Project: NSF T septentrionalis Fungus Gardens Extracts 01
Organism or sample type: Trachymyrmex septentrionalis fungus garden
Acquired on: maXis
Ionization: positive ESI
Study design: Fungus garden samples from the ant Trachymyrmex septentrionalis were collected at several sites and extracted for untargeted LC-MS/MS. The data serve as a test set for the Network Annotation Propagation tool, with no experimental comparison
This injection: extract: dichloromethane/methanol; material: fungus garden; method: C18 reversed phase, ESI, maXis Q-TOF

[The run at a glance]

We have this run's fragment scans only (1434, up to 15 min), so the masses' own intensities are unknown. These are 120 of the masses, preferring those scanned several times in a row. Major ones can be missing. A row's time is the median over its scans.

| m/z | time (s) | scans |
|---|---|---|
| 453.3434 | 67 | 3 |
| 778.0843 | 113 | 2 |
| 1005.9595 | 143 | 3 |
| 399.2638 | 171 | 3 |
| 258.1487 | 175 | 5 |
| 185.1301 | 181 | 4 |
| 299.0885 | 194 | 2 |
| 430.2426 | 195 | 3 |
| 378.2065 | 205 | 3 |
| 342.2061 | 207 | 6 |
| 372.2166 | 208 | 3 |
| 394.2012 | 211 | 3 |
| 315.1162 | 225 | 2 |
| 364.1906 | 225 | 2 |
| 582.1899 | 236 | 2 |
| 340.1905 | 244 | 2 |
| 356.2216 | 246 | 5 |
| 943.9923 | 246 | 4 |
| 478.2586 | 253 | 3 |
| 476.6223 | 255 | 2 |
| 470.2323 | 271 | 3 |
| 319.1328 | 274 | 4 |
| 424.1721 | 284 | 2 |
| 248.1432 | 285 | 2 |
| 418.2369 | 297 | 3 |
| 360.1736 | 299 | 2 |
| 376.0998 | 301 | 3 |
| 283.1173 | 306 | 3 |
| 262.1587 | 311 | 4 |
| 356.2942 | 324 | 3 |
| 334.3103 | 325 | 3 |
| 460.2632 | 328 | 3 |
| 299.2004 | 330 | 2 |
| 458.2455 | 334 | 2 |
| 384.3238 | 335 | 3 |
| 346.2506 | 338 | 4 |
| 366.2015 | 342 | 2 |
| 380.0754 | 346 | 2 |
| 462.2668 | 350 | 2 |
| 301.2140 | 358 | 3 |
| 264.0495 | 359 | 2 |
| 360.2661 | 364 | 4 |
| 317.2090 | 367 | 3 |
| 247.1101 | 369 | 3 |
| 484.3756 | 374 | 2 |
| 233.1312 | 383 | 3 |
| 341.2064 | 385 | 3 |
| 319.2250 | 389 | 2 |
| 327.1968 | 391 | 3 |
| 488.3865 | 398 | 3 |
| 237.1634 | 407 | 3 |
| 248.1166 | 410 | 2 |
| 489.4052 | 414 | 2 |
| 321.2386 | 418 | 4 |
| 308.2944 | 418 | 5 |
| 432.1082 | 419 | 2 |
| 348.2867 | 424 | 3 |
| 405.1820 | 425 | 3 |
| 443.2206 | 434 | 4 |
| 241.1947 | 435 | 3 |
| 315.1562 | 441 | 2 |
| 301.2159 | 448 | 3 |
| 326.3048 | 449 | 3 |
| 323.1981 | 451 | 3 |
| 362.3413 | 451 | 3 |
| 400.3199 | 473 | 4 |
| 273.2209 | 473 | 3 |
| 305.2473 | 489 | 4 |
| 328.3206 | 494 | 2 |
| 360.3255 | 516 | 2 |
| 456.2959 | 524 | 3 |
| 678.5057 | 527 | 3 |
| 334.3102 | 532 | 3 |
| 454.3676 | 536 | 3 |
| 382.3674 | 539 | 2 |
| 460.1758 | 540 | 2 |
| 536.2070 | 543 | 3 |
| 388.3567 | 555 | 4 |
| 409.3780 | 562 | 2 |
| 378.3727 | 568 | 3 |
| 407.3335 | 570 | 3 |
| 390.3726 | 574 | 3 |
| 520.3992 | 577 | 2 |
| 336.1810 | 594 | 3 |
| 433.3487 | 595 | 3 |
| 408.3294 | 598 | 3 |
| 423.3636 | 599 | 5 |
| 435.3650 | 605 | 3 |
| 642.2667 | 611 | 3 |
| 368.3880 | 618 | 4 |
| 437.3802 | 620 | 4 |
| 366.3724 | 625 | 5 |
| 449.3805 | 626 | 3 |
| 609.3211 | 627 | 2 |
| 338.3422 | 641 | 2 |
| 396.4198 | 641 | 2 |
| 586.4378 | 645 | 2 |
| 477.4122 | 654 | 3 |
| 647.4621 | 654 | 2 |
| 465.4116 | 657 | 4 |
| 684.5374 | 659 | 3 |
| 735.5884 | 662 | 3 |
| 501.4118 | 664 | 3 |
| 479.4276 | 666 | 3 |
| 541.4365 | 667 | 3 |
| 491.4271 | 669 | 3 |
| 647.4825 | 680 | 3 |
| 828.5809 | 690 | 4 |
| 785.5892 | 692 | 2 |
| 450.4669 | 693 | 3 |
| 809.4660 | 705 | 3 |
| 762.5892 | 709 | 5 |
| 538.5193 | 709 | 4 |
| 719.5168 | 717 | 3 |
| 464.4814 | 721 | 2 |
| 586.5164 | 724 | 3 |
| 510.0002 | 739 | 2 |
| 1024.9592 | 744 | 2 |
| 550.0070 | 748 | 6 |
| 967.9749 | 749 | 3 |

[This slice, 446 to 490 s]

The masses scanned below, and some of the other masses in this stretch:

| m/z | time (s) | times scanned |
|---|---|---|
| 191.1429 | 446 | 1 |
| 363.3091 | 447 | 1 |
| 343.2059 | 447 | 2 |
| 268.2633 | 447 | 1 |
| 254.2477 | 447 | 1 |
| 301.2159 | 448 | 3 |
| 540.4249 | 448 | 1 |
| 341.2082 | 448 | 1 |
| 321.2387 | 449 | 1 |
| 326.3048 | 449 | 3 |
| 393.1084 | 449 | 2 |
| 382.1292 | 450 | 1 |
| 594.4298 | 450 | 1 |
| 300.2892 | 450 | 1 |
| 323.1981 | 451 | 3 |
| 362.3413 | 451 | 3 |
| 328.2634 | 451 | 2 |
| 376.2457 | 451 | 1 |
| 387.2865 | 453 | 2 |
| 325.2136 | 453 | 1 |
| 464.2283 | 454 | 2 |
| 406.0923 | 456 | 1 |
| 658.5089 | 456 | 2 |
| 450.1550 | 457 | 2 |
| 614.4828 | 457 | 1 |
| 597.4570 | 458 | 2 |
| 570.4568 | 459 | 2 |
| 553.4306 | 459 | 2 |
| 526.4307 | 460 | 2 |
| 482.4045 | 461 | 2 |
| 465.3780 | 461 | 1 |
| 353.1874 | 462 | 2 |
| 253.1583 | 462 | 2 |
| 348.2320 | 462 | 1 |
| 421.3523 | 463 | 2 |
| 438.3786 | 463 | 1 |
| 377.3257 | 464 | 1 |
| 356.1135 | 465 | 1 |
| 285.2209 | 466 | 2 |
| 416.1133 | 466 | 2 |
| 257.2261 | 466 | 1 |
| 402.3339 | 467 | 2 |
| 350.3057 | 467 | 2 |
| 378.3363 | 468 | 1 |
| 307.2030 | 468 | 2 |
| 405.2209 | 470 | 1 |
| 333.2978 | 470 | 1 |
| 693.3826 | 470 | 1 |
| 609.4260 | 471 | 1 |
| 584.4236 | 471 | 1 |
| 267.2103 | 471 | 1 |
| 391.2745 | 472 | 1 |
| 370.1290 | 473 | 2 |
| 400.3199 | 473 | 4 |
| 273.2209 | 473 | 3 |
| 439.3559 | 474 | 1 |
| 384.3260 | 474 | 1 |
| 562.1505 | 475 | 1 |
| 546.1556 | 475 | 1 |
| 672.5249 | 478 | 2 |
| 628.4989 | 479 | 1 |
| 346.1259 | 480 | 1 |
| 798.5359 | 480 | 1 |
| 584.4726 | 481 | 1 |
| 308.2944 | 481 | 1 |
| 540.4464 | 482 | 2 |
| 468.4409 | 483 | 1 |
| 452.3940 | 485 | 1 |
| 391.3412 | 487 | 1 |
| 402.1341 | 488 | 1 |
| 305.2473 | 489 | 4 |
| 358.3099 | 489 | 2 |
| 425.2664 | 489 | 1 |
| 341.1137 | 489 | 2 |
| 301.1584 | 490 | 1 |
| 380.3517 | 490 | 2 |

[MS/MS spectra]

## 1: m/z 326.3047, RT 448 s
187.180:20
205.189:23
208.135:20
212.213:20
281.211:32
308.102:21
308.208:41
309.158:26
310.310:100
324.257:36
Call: The ion is C20H40NO2+. Some main peaks are unassigned, so the spectrum may be mixed.

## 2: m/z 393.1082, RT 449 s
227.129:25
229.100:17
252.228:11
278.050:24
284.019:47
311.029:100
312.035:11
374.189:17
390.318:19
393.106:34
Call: Ranked ion formulas (unconfirmed): C19H19F2N2O3S+, score 0.19. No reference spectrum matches.

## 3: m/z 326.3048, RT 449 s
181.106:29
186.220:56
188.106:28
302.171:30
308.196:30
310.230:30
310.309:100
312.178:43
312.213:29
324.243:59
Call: The ion is C20H40NO2+.

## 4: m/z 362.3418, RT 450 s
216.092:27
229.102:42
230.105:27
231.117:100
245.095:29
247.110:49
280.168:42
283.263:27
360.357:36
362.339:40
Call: Ion formula probably C24H44NO+. A better scan would help confirm this. Some main peaks are unassigned, so the spectrum may be mixed.

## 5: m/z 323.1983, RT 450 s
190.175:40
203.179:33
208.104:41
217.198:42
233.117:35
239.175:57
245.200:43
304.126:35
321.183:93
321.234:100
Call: The ion is C20H28NaO2+. Another ion of the same compound would help confirm this.

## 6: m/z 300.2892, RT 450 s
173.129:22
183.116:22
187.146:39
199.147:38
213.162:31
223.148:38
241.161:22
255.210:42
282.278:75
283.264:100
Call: The ion is C18H38NO2+. Some main peaks are unassigned, so the spectrum may be mixed.

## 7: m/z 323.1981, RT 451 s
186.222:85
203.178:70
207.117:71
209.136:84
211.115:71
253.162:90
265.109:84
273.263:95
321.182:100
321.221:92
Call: Ion formula probably C20H28NaO2+. Some main peaks are unassigned, so the spectrum may be mixed.

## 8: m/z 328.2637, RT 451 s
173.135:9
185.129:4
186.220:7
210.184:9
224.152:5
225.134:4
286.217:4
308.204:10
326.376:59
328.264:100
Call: Ion formula probably C22H34NO+. A better scan would help confirm this.

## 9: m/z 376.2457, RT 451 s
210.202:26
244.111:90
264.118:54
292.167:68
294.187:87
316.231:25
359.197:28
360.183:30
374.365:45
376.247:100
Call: Ion formula probably C20H35NNaO4+. A better scan would help confirm this. Some main peaks are unassigned, so the spectrum may be mixed.

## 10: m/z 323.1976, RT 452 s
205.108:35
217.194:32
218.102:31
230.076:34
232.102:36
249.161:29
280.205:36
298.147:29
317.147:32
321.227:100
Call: The ion is C20H28NaO2+. Another ion of the same compound would help confirm this. Some main peaks are unassigned, so the spectrum may be mixed.

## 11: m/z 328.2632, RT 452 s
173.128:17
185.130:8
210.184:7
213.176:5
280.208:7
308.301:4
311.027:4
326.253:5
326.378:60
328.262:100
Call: Ion formula probably C22H34NO+. A better scan would help confirm this.

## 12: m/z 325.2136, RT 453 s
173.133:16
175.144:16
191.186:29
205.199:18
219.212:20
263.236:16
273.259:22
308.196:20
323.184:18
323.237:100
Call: Ion formula probably C20H30NaO2+. Another ion of the same compound would help confirm this. Some main peaks are unassigned, so the spectrum may be mixed.

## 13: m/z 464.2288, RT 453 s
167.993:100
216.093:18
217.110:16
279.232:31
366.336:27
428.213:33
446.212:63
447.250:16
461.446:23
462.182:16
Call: Ion formula probably C24H34NO8+. A better scan would help confirm this.

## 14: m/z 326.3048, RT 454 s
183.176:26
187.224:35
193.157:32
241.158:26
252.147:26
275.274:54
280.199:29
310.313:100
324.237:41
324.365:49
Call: Ion formula probably C20H40NO2+. Some main peaks are unassigned, so the spectrum may be mixed.

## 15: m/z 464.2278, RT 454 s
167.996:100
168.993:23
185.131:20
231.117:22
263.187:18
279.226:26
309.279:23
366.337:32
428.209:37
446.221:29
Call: Ion formula probably C24H34NO8+. A better scan would help confirm this. Some main peaks are unassigned, so the spectrum may be mixed.

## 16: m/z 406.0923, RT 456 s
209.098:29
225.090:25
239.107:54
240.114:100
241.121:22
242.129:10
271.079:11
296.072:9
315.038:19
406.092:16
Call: Ranked ion formulas (unconfirmed): C17H21NNaO7S+, score 0.24. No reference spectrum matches.

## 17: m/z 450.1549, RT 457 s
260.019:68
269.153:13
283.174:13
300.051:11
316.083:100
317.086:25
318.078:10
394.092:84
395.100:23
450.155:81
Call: Ion formula probably C26H28NO2S2+. Estimated probability 0.71.
Peaks: m/z 260.019 C13H10NOS2+ (C13H18O lost); m/z 269.153 C18H21O2+ (C8H7NS2 lost); m/z 300.051 C16H14NOS2+ (C10H14O lost); m/z 316.083 C17H18NOS2+ (C9H10O lost); m/z 394.092 C22H20NO2S2+ (C4H8 lost); m/z 395.100 C22H21NO2S2+•; m/z 450.155 C26H28NO2S2+ (precursor)

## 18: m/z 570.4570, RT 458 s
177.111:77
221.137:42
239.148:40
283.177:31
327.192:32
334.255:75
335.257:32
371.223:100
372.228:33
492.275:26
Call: Ion formula probably C29H64NO9+.

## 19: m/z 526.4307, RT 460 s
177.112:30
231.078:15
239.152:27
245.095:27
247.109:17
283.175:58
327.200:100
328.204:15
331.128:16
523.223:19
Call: Ion formula probably C27H60NO8+. Estimated probability 0.54.
Peaks: m/z 239.152 C13H21NO3+•; m/z 283.175 C12H27O7+; m/z 327.200 C14H31O8+ (C13H29N lost)

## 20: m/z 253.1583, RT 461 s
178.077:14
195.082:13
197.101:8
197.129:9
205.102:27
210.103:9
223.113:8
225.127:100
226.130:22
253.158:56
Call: C18H21O+; most likely C18H20O as [M+H]+. No structure assigned. Estimated probability 0.88.
Peaks: m/z 178.077 C14H10+•; m/z 205.102 C16H13+; m/z 225.127 C16H17O+ (C2H4 lost); m/z 253.158 C18H21O+ (precursor)

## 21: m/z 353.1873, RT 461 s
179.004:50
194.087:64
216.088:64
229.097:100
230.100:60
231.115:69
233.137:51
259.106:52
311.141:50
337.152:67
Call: Ion formula probably C24H26NaO+. Another ion of the same compound would help confirm this. Some main peaks are unassigned, so the spectrum may be mixed.

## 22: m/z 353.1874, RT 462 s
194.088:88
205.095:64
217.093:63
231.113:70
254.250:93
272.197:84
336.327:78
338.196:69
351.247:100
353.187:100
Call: Ion formula probably C24H26NaO+. Another ion of the same compound would help confirm this. Some main peaks are unassigned, so the spectrum may be mixed.

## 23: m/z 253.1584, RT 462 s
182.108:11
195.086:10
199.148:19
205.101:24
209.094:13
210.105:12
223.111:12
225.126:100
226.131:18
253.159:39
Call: C18H21O+; most likely C18H20O as [M+H]+. No structure assigned. Estimated probability 0.88.
Peaks: m/z 182.108 C14H14+•; m/z 199.148 C15H19+ (C3H2O lost); m/z 205.101 C16H13+; m/z 210.105 C15H14O+•; m/z 223.111 C16H15O+ (C2H6 lost); m/z 225.126 C16H17O+ (C2H4 lost); m/z 253.159 C18H21O+ (precursor)

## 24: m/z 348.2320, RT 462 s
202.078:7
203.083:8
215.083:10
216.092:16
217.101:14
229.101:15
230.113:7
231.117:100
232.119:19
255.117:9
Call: Ion formula probably C24H30NO+. Estimated probability 0.82.
Peaks: m/z 217.101 C17H13+ (C7H17NO lost); m/z 231.117 C18H15+ (C6H15NO lost)
Ranked candidates for C24H29NO [M+H]+: 13% Dexclamol, CC(C)C1(O)CCN2CC3c4ccccc4CCc4cccc(c43)C2C1; 87% not listed

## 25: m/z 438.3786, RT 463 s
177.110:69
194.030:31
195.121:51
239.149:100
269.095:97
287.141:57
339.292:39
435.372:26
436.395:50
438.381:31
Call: Ion formula probably C23H52NO6+. Some main peaks are unassigned, so the spectrum may be mixed.

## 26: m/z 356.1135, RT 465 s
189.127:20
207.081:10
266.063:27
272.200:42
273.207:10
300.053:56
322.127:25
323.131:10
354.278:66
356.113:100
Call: Ion formula probably C20H22NOS2+. A better scan would help confirm this.

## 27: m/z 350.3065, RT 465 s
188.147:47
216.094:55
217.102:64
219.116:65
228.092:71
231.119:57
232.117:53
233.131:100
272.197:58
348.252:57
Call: Ion formula probably C22H40NO2+. A better scan would help confirm this. Some main peaks are unassigned, so the spectrum may be mixed.

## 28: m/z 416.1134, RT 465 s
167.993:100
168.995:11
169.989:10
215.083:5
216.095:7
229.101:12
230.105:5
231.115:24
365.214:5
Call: No formula scored well. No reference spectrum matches.

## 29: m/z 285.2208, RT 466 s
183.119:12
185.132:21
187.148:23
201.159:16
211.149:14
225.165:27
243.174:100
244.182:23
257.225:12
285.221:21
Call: The ion is C20H29O+. Estimated probability 0.95.
Peaks: m/z 185.132 C14H17+ (C6H12O lost); m/z 187.148 C14H19+ (C6H10O lost); m/z 225.165 C17H21+ (C3H8O lost); m/z 243.174 C17H23O+ (C3H6 lost); m/z 244.182 C17H24O+•; m/z 257.225 C19H29+ (CO lost); m/z 285.221 C20H29O+ (precursor)

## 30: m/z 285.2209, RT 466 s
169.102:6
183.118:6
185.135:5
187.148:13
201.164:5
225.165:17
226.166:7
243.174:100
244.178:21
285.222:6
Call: The ion is C20H29O+. Estimated probability 1.00.
Peaks: m/z 169.102 C13H13+ (C7H16O lost); m/z 187.148 C14H19+ (C6H10O lost); m/z 201.164 C15H21+ (C5H8O lost); m/z 243.174 C17H23O+ (C3H6 lost); m/z 285.222 C20H29O+ (precursor)

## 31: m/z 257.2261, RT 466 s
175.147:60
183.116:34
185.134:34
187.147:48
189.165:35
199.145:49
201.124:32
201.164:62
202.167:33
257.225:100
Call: Ion formula probably C19H29+.

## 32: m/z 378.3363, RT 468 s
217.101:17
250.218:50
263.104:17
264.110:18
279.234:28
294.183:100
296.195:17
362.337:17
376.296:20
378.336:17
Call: Ion formula probably C24H44NO2+. A better scan would help confirm this. Some main peaks are unassigned, so the spectrum may be mixed.

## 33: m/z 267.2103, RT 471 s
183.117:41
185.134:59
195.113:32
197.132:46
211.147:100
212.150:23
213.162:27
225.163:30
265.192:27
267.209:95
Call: Ion formula probably C20H27+.

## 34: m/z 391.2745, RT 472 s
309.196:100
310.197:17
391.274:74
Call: Ion formula probably C26H35N2O+. Estimated probability 0.85.
Peaks: m/z 309.196 C20H25N2O+ (C6H10 lost); m/z 391.274 C26H35N2O+ (precursor)

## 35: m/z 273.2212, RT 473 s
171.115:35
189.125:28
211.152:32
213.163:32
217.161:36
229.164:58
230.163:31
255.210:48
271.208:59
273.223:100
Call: The ion is C19H29O+. Some main peaks are unassigned, so the spectrum may be mixed.

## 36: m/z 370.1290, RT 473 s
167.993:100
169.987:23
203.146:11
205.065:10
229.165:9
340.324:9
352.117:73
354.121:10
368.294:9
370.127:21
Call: Ranked ion formulas (unconfirmed): C18H22ClN3NaO2+, score 0.10. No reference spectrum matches.

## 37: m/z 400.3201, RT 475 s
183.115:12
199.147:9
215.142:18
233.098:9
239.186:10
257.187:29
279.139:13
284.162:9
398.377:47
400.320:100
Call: Ion formula probably C26H42NO2+. A better scan would help confirm this.

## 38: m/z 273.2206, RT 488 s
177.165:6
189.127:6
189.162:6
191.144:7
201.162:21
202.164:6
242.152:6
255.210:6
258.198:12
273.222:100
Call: Ion formula probably C19H29O+.

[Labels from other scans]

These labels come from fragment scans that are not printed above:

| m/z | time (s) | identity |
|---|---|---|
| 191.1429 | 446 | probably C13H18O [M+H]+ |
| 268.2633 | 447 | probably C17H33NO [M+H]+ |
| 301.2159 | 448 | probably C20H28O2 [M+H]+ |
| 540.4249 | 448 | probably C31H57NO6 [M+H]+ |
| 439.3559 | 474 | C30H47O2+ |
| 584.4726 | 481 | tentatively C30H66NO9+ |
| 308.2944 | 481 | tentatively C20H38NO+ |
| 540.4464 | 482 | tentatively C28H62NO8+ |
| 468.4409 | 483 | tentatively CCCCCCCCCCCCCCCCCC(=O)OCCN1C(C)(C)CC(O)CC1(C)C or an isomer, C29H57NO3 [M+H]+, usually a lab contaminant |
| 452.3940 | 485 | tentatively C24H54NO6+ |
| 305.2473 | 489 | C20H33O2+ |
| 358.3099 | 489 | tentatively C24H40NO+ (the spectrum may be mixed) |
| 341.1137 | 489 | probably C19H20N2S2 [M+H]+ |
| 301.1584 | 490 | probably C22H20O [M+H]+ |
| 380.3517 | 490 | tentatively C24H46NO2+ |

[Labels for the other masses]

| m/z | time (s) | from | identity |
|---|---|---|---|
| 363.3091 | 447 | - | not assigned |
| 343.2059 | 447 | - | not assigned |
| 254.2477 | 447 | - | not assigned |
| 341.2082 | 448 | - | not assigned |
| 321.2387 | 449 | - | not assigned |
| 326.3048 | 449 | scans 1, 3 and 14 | probably C20H40NO2+ (the spectrum may be mixed) |
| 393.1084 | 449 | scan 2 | not assigned |
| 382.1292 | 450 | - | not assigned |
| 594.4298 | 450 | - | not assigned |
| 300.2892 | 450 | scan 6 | probably C18H38NO2+ (the spectrum may be mixed) |
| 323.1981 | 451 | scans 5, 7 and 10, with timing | probably [M+Na]+ of the molecule that gives 301.2159 (C20H28O2) |
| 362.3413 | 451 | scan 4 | tentatively C24H44NO+ (the spectrum may be mixed) |
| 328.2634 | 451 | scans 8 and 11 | tentatively C22H34NO+ |
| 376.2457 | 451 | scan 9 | tentatively C20H35NNaO4+ (the spectrum may be mixed) |
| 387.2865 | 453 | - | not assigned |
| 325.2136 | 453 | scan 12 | tentatively C20H30NaO2+ (the spectrum may be mixed) |
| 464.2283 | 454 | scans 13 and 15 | tentatively C24H34NO8+ |
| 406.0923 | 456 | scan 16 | not assigned |
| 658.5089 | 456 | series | likely a PEG-type polymer or detergent, in a series with steps of C2H4O |
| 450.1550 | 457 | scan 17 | tentatively C26H28NO2S2+ |
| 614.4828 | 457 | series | likely a PEG-type polymer or detergent, in a series with steps of C2H4O |
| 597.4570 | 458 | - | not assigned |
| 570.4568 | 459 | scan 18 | tentatively C29H64NO9+, in a PEG-type series, so probably a contaminant |
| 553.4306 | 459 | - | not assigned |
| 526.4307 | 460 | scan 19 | tentatively C27H60NO8+, in a PEG-type series, so probably a contaminant |
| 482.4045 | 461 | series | likely a PEG-type polymer or detergent, in a series with steps of C2H4O |
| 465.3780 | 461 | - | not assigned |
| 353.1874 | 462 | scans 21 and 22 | tentatively C24H26NaO+ (the spectrum may be mixed) |
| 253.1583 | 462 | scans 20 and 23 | probably C18H20O [M+H]+ |
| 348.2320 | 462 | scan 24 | tentatively C24H30NO+ |
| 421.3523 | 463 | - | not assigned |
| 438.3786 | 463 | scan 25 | tentatively C23H52NO6+ (the spectrum may be mixed), in a PEG-type series, so probably a contaminant |
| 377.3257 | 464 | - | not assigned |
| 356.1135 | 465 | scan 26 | tentatively C20H22NOS2+ |
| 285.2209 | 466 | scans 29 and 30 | C20H29O+ |
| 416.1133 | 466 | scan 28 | not assigned |
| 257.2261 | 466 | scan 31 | tentatively C19H29+ |
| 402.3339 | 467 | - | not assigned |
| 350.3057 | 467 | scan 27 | tentatively C22H40NO2+ (the spectrum may be mixed) |
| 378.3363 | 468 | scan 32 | tentatively C24H44NO2+ (the spectrum may be mixed) |
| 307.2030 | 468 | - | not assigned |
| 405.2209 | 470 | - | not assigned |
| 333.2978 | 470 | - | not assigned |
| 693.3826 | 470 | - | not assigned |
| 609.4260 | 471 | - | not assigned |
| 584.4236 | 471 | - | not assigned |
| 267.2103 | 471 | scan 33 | tentatively C20H27+ |
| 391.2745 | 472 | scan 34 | tentatively C26H35N2O+ |
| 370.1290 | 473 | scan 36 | not assigned |
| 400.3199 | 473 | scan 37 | tentatively C26H42NO2+ |
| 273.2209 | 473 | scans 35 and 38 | probably C19H29O+ (the spectrum may be mixed) |
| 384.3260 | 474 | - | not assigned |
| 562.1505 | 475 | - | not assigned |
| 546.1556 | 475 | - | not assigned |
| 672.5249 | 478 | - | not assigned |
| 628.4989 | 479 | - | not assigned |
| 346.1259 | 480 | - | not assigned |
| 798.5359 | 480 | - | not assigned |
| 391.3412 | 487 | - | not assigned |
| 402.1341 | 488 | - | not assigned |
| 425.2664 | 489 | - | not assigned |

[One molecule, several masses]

- At 448 s, 2 masses probably come from one molecule, C20H28O2: 301.2159 [M+H]+ and 323.1981 [M+Na]+.